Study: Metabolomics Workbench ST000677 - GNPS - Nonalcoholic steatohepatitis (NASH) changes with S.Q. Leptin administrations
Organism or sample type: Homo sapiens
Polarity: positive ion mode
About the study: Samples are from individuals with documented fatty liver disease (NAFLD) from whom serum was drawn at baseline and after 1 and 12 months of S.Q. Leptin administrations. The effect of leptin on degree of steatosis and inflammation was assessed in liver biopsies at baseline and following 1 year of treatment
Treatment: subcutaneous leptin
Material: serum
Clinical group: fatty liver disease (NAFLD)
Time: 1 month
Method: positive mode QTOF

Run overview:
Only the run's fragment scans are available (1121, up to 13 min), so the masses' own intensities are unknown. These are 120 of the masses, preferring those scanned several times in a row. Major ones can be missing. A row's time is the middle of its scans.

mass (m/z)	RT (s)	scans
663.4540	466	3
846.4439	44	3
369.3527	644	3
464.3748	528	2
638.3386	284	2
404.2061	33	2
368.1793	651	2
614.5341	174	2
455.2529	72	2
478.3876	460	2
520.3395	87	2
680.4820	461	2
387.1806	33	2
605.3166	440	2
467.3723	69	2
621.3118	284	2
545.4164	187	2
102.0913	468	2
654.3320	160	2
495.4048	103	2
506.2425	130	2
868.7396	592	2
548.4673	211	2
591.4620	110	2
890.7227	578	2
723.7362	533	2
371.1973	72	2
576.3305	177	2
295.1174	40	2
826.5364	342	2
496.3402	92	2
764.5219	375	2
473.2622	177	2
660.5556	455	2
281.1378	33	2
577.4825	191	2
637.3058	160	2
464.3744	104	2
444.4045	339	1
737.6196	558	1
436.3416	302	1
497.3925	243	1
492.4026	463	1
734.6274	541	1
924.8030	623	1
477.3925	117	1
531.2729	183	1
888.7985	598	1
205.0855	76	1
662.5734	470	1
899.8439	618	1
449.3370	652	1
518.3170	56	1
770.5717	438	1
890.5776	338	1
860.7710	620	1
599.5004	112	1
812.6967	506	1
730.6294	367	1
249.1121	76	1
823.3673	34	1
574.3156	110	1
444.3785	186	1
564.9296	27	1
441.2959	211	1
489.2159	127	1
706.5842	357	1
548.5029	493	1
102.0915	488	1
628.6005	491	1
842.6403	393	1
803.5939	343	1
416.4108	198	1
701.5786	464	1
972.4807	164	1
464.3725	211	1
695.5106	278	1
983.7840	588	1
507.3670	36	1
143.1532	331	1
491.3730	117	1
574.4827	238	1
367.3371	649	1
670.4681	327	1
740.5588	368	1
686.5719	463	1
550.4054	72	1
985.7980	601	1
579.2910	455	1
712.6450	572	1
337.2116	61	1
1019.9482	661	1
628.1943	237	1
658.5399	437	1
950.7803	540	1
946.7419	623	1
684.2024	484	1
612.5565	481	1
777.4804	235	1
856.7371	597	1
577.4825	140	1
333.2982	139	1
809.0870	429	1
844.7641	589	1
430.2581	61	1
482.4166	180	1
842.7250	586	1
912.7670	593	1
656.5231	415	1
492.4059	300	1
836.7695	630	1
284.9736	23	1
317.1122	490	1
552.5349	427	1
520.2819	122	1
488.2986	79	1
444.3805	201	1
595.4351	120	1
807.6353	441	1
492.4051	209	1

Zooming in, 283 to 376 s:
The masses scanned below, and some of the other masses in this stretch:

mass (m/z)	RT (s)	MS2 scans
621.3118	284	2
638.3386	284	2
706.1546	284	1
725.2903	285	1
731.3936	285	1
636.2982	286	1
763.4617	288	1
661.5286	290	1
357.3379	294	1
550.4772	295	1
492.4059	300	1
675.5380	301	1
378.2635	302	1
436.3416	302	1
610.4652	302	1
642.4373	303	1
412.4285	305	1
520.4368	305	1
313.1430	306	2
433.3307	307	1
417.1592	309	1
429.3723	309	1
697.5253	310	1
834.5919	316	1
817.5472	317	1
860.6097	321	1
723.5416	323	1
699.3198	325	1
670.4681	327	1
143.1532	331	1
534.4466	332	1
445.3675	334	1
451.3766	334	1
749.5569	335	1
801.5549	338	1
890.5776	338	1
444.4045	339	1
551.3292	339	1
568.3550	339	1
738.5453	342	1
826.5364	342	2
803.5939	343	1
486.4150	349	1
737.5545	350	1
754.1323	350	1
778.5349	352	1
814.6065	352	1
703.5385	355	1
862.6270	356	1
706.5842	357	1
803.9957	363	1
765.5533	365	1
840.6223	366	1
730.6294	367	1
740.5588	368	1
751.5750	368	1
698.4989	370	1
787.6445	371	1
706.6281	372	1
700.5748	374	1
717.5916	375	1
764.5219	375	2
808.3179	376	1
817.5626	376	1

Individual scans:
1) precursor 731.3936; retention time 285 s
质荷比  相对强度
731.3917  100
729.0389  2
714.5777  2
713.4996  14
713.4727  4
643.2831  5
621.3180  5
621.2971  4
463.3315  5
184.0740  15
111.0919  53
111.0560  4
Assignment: Small ions: 111.0919 C6H11N2+, 111.0560 C5H7N2O+. Formula: undetermined. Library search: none.

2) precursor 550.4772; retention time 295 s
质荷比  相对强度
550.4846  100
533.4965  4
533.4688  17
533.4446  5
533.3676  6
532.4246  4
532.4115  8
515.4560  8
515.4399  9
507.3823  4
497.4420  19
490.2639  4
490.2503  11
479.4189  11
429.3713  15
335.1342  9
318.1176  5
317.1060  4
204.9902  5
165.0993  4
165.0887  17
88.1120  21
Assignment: Precursor loses H2O + NH3 to 515.4399. Small ions: 88.1120 C5H14N+. Formula: undetermined. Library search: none.

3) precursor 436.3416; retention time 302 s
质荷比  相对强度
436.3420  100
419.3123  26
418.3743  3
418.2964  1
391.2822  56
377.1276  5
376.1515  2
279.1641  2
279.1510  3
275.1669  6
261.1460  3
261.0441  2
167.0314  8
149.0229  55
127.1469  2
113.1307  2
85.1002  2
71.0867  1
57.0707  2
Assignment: Likely formula C26H42O4 ([M+NH4]+, ion C26H46NO4+). A better scan would help confirm this. (p = 0.88).
Peak assignments:
  m/z 57.0707 C4H9+
  m/z 149.0229 C8H5O3+
  m/z 391.2822 C24H39O4+ (C2H7N lost)
  m/z 436.3420 C26H46NO4+ precursor

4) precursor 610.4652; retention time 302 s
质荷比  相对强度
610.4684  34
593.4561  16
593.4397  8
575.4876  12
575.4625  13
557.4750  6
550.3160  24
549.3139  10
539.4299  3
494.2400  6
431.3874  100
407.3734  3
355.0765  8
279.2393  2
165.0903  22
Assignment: Likely formula C35H60O7 ([M+NH4]+, ion C35H64NO7+). A better scan would help confirm this. (p = 0.73).
Peak assignments:
  m/z 165.0903 C10H13O2+
  m/z 431.3874 C29H51O2+
  m/z 593.4397 C35H61O7+ (NH3 lost)
  m/z 610.4684 C35H64NO7+ precursor
Structure candidates for C35H60O7 [M+NH4]+, most likely first:
  Cc1c(C)c2c(c(C)c1OC1OC(CO)C(O)C(O)C1O)CCC(C)(CCCC(C)CCCC(C)CCCC(C)C)O2 0.33
  Cc1c(C)c2c(c(C)c1OC1OC(C(O)CO)C(O)C1O)CCC(C)(CCCC(C)CCCC(C)CCCC(C)C)O2 0.03
  something else 0.64

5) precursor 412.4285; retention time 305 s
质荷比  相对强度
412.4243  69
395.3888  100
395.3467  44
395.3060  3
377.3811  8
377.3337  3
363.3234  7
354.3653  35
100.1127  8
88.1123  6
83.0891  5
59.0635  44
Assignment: Small ions: 100.1127 C6H14N+, 88.1123 C5H14N+. Formula: undetermined. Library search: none.

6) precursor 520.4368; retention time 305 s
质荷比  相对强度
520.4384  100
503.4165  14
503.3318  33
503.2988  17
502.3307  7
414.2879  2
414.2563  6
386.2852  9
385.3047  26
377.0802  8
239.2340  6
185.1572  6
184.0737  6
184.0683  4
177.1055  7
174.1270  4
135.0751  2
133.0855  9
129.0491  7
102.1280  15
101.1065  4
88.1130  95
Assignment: Tentative composition C32H58NO4+. A better scan would help confirm this. (p = 0.74).
Peak assignments:
  m/z 88.1130 C5H14N+
  m/z 102.1280 C6H16N+
  m/z 174.1270 C12H16N+
  m/z 520.4384 C32H58NO4+ precursor

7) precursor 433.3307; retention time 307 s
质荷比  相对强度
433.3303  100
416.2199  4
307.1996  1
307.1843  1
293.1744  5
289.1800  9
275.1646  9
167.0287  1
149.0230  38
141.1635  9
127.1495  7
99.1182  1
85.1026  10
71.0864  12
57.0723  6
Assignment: Likely formula C27H44O4 ([M+H]+, ion C27H45O4+). (p = 1.00).
Peak assignments:
  m/z 71.0864 C5H11+
  m/z 141.1635 C10H21+
  m/z 149.0230 C8H5O3+
  m/z 275.1646 C17H23O3+
  m/z 289.1800 C18H25O3+
  m/z 293.1744 C17H25O4+
  m/z 433.3303 C27H45O4+ precursor

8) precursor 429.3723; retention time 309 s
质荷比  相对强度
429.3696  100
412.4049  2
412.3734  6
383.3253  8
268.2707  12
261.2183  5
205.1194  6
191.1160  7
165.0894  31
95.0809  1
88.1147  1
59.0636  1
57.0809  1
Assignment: Tentative composition C29H49O2+. May be an in-source fragment.

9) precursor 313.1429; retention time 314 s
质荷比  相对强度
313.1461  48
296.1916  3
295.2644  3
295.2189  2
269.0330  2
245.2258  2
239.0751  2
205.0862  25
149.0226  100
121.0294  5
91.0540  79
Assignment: [M+H]+ of C19H20O4; probably Benzyl butyl phthalate, CCCCOC(=O)c1ccccc1C(=O)OCc1ccccc1 or a near isomer. (p = 0.81).
Peak assignments:
  m/z 91.0540 C7H7+
  m/z 149.0226 C8H5O3+
  m/z 205.0862 C12H13O3+
  m/z 313.1461 C19H21O4+ precursor
Structure candidates for C19H20O4 [M+H]+, most likely first:
  Benzyl butyl phthalate, CCCCOC(=O)c1ccccc1C(=O)OCc1ccccc1 0.45
  something else 0.55

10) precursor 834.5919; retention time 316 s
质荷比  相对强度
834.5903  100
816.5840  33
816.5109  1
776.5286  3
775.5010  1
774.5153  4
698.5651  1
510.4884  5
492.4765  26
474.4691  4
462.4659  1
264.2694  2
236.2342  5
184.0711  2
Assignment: A weak lead: Hex2Cer 32:1;O2, C44H83NO13, [M+H]+. (p = 0.57).
Peak assignments:
  m/z 264.2694 C18H34N+
  m/z 474.4691 C32H60NO+
  m/z 492.4765 C32H62NO2+
  m/z 510.4884 C32H64NO3+
  m/z 774.5153 C41H74O13+•
  m/z 816.5840 C44H82NO12+ (H2O lost)
  m/z 834.5903 C44H84NO13+ precursor

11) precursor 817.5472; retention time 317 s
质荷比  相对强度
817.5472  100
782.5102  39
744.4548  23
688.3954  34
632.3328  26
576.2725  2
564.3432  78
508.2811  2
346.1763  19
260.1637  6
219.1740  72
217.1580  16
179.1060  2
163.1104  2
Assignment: Likely formula C48H69N3O7 ([M+NH4]+, ion C48H73N4O7+). (p = 0.74). Class: Benzene and substituted derivatives.
Peak assignments:
  m/z 217.1580 C15H21O+
  m/z 219.1740 C15H23O+
  m/z 260.1637 C16H22NO2+
  m/z 346.1763 C18H24N3O4+
  m/z 564.3432 C33H46N3O5+
  m/z 632.3328 C36H46N3O7+
  m/z 688.3954 C40H54N3O7+
  m/z 744.4548 C44H62N3O7+ (C4H11N lost)
  m/z 782.5102 C48H68N3O6+ (H2O + NH3 lost)
  m/z 817.5472 C48H73N4O7+ precursor
Structure candidates for C48H69N3O7 [M+NH4]+, most likely first:
  CC(C)(C)c1cc(Cn2c(=O)n(Cc3cc(C(C)(C)C)c(O)c(C(C)(C)C)c3)c(=O)n(C(O)c3cc(C(C)(C)C)c(O)c(C(C)(C)C)c3)c2=O)cc(C(C)(C)C)c1O (in silico) 0.12
  CC(C)(C)c1cc(Cn2c(=O)n(Cc3cc(C(C)(C)C)c(O)c(C(C)(C)C)c3)c(=O)n(Cc3cc(C(C)(C)C)c(O)c(C(C)(C)CO)c3)c2=O)cc(C(C)(C)C)c1O (in silico) 0.04
  something else 0.84

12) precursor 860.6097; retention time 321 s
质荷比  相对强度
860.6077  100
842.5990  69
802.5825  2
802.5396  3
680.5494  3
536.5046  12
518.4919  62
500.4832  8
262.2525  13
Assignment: A weak lead: Hex2Cer 34:2;O2, C46H85NO13, [M+H]+. (p = 0.82).
Peak assignments:
  m/z 262.2525 C18H32N+
  m/z 500.4832 C34H62NO+
  m/z 518.4919 C34H64NO2+
  m/z 536.5046 C34H66NO3+
  m/z 842.5990 C46H84NO12+ (H2O lost)
  m/z 860.6077 C46H86NO13+ precursor

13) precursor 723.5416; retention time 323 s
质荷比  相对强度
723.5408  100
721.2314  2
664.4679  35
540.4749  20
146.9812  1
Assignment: A weak lead: SM 34:2;O2, C39H77N2O6P, [M+Na]+. (p = 0.55).
Peak assignments:
  m/z 664.4679 C36H68NNaO6P+ (C3H9N lost)
  m/z 723.5408 C39H77N2NaO6P+ precursor

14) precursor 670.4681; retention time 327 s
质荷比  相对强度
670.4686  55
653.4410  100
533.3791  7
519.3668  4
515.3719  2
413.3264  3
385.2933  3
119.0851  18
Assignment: Likely formula C40H60O7 ([M+NH4]+, ion C40H64NO7+). (p = 0.79).
Peak assignments:
  m/z 119.0851 C9H11+
  m/z 519.3668 C31H51O6+
  m/z 653.4410 C40H61O7+ (NH3 lost)
  m/z 670.4686 C40H64NO7+ precursor

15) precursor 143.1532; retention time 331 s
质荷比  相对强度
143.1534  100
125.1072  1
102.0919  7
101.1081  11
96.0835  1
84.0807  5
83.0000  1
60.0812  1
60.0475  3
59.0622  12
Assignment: Likely formula C8H18N2 ([M+H]+, ion C8H19N2+).

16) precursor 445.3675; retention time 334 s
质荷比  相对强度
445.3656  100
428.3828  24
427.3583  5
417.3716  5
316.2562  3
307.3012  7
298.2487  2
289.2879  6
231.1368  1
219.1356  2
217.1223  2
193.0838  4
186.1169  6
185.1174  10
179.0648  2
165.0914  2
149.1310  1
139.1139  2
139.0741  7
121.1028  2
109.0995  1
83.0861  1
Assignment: Tentative composition C29H49O3+. This spectrum alone may not be enough to confirm it.

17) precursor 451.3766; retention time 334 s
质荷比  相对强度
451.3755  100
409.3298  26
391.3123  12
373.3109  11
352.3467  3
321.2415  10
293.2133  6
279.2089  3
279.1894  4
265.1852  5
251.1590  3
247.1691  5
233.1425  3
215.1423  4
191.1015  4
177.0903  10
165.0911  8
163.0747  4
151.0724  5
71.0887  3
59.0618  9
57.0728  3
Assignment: Precursor loses C3H6 to 409.3298. Formula: undetermined. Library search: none.

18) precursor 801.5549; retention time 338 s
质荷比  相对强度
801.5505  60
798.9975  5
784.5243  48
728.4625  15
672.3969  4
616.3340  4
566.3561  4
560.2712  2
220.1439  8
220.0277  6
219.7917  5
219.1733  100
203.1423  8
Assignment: [M+NH4]+ of C48H69N3O6; best candidate, uncertain: Irganox 3114, CC(C)(C)c1cc(Cn2c(=O)n(Cc3cc(C(C)(C)C)c(O)c(C(C)(C)C)c3)c(=O)n(Cc3cc(C(C)(C)C)c(O)c(C(C)(C)C)c3)c2=O)cc(C(C)(C)C)c1O. (p = 0.66).
Peak assignments:
  m/z 203.1423 C14H19O+
  m/z 219.1733 C15H23O+
  m/z 220.1439 C12H18N3O+
  m/z 672.3969 C40H54N3O6+
  m/z 728.4625 C44H62N3O6+ (C4H11N lost)
  m/z 784.5243 C48H70N3O6+ (NH3 lost)
  m/z 801.5505 C48H73N4O6+ precursor
Structure candidates for C48H69N3O6 [M+NH4]+, most likely first:
  Irganox 3114, CC(C)(C)c1cc(Cn2c(=O)n(Cc3cc(C(C)(C)C)c(O)c(C(C)(C)C)c3)c(=O)n(Cc3cc(C(C)(C)C)c(O)c(C(C)(C)C)c3)c2=O)cc(C(C)(C)C)c1O 0.66
  something else 0.34

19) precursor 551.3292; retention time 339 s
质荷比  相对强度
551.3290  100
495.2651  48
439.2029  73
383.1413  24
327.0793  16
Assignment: [M+H]+ of C34H47O4P; best candidate, uncertain: bis(2,4-ditert-butylphenyl) phenyl phosphate, CC(C)(C)c1ccc(OP(=O)(Oc2ccccc2)Oc2ccc(C(C)(C)C)cc2C(C)(C)C)c(C(C)(C)C)c1. (p = 0.55).
Peak assignments:
  m/z 327.0793 C18H16O4P+
  m/z 383.1413 C22H24O4P+
  m/z 439.2029 C26H32O4P+
  m/z 495.2651 C30H40O4P+ (C4H8 lost)
  m/z 551.3290 C34H48O4P+ precursor
Structure candidates for C34H47O4P [M+H]+, most likely first:
  bis(2,4-ditert-butylphenyl) phenyl phosphate, CC(C)(C)c1ccc(OP(=O)(Oc2ccccc2)Oc2ccc(C(C)(C)C)cc2C(C)(C)C)c(C(C)(C)C)c1 0.55
  something else 0.45

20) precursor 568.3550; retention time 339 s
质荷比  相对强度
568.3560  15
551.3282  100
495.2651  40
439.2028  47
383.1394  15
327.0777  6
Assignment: Appears at about the same time as scan 19, and the two masses fit one molecule, C34H47O4P, as [M+H]+ there and [M+NH4]+ here. That would make the ion C34H51NO4P+.
Peak assignments:
  m/z 327.0777 C18H16O4P+
  m/z 383.1394 C22H24O4P+
  m/z 439.2028 C26H32O4P+
  m/z 495.2651 C30H40O4P+ (C4H11N lost)
  m/z 551.3282 C34H48O4P+ (NH3 lost)
  m/z 568.3560 C34H51NO4P+ precursor
Structure candidates for C34H47O4P [M+NH4]+, most likely first:
  bis(2,4-ditert-butylphenyl) phenyl phosphate, CC(C)(C)c1ccc(OP(=O)(Oc2ccccc2)Oc2ccc(C(C)(C)C)cc2C(C)(C)C)c(C(C)(C)C)c1 0.22
  CC(C)(C)c1ccc(OP(=O)(Oc2ccc(C(C)(C)C)cc2)Oc2ccc(C(C)(C)C)cc2C(C)(C)C)cc1 (in silico) 0.12
  something else 0.66

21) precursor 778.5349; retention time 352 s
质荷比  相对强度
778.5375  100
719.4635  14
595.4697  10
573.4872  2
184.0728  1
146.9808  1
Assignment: Tentative composition C42H78NNaO8P+. (p = 0.51).
Peak assignments:
  m/z 146.9808 C2H5NaO4P+
  m/z 719.4635 C39H69NaO8P+ (C3H9N lost)
  m/z 778.5375 C42H78NNaO8P+ precursor

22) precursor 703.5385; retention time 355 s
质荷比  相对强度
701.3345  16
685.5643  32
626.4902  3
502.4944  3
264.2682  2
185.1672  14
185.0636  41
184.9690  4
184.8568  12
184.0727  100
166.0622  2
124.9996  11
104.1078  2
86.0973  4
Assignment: A weak lead: SM 33:2;O3, C38H75N2O7P, [M+H]+.

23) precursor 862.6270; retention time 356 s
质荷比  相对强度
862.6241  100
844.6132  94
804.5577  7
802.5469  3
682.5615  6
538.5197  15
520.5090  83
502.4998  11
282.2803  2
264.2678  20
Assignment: A weak lead: Hex2Cer 34:1;O2, C46H87NO13, [M+H]+. (p = 0.67).
Peak assignments:
  m/z 264.2678 C18H34N+
  m/z 502.4998 C34H64NO+
  m/z 520.5090 C34H66NO2+
  m/z 538.5197 C34H68NO3+
  m/z 682.5615 C40H76NO7+
  m/z 844.6132 C46H86NO12+ (H2O lost)
  m/z 862.6241 C46H88NO13+ precursor

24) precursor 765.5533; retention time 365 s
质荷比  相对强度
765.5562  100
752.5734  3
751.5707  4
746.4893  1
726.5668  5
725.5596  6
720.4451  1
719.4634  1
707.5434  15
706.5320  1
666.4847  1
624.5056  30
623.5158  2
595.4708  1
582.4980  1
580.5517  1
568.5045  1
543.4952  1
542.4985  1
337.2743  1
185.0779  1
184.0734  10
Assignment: Tentative composition C43H78N2O7P+.

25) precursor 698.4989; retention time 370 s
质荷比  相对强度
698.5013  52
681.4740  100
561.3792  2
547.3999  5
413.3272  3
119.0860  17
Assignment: Tentative composition C42H68NO7+. (p = 0.58).
Peak assignments:
  m/z 119.0860 C9H11+
  m/z 547.3999 C33H55O6+
  m/z 681.4740 C42H65O7+ (NH3 lost)
  m/z 698.5013 C42H68NO7+ precursor
Structure candidates for C42H64O7 [M+NH4]+, most likely first:
  CCCCCCCCCCCCCCCCCC(=O)OCC(O)C1OC(c2ccc(C)c(C)c2)OC2COC(c3ccc(C)c(C)c3)OC21 0.14
  something else 0.86

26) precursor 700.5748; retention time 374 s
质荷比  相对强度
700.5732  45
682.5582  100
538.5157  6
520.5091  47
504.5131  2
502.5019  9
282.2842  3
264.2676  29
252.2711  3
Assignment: A weak lead: HexCer 34:1;O2, C40H77NO8, [M+H]+. (p = 0.54).
Peak assignments:
  m/z 264.2676 C18H34N+
  m/z 520.5091 C34H66NO2+
  m/z 682.5582 C40H76NO7+ (H2O lost)
  m/z 700.5732 C40H78NO8+ precursor

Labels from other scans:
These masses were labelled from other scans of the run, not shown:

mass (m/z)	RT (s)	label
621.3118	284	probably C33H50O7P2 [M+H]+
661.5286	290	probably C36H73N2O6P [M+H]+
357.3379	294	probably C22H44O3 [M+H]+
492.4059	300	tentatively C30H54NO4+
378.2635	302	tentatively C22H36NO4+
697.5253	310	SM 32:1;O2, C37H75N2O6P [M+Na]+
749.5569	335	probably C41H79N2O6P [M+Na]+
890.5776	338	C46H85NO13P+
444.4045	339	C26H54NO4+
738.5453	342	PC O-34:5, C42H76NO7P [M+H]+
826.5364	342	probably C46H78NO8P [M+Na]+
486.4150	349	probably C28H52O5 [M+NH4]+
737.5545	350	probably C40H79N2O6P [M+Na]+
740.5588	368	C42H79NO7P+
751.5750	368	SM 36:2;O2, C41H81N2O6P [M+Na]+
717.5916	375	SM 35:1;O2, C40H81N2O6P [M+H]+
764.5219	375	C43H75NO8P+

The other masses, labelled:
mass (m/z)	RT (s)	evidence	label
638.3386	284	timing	probably [M+NH4]+ of the molecule that gives 621.3118 (C33H50O7P2)
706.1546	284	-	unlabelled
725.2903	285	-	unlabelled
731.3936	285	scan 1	unlabelled
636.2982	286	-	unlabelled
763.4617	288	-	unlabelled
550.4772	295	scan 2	unlabelled
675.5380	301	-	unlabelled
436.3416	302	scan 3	probably C26H42O4 [M+NH4]+
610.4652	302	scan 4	probably C35H60O7 [M+NH4]+
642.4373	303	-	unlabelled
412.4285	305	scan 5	unlabelled
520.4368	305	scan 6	tentatively C32H58NO4+
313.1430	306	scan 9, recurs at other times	likely Benzyl butyl phthalate or an isomer, C19H20O4 [M+H]+, usually a lab contaminant (perhaps background, or a peak's tail)
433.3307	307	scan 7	probably C27H44O4 [M+H]+
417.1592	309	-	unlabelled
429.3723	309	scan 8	tentatively C29H49O2+
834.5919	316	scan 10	tentatively Hex2Cer 32:1;O2, C44H83NO13 [M+H]+
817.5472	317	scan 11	probably C48H69N3O7 [M+NH4]+
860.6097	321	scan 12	tentatively Hex2Cer 34:2;O2, C46H85NO13 [M+H]+
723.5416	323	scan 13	tentatively SM 34:2;O2, C39H77N2O6P [M+Na]+
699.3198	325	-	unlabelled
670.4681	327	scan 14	probably C40H60O7 [M+NH4]+
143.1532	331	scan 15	probably C8H18N2 [M+H]+
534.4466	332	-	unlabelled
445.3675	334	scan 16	tentatively C29H49O3+
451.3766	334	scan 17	unlabelled
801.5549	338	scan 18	tentatively Irganox 3114, C48H69N3O6 [M+NH4]+, usually a lab contaminant
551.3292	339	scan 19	tentatively bis(2,4-ditert-butylphenyl) phenyl phosphate, C34H47O4P [M+H]+, usually a lab contaminant
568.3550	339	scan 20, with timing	probably [M+NH4]+ of the molecule that gives 551.3292 (tentatively bis(2,4-ditert-butylphenyl) phenyl phosphate), usually a lab contaminant
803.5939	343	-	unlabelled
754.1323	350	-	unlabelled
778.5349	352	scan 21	tentatively C42H78NNaO8P+
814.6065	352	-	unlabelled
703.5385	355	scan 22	tentatively SM 33:2;O3, C38H75N2O7P [M+H]+
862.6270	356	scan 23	tentatively Hex2Cer 34:1;O2, C46H87NO13 [M+H]+
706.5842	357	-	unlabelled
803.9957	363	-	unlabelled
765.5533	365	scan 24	tentatively C43H78N2O7P+
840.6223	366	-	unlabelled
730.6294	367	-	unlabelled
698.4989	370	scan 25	tentatively C42H68NO7+
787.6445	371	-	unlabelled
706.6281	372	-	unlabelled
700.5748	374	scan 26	tentatively HexCer 34:1;O2, C40H77NO8 [M+H]+
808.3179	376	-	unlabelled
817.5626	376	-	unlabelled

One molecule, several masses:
- At 284 s, 2 masses probably come from one molecule, C33H50O7P2: 621.3118 [M+H]+ and 638.3386 [M+NH4]+.
- At 339 s, 2 masses probably come from one molecule, tentatively bis(2,4-ditert-butylphenyl) phenyl phosphate (C34H47O4P), usually a lab contaminant: 551.3292 [M+H]+ and 568.3550 [M+NH4]+.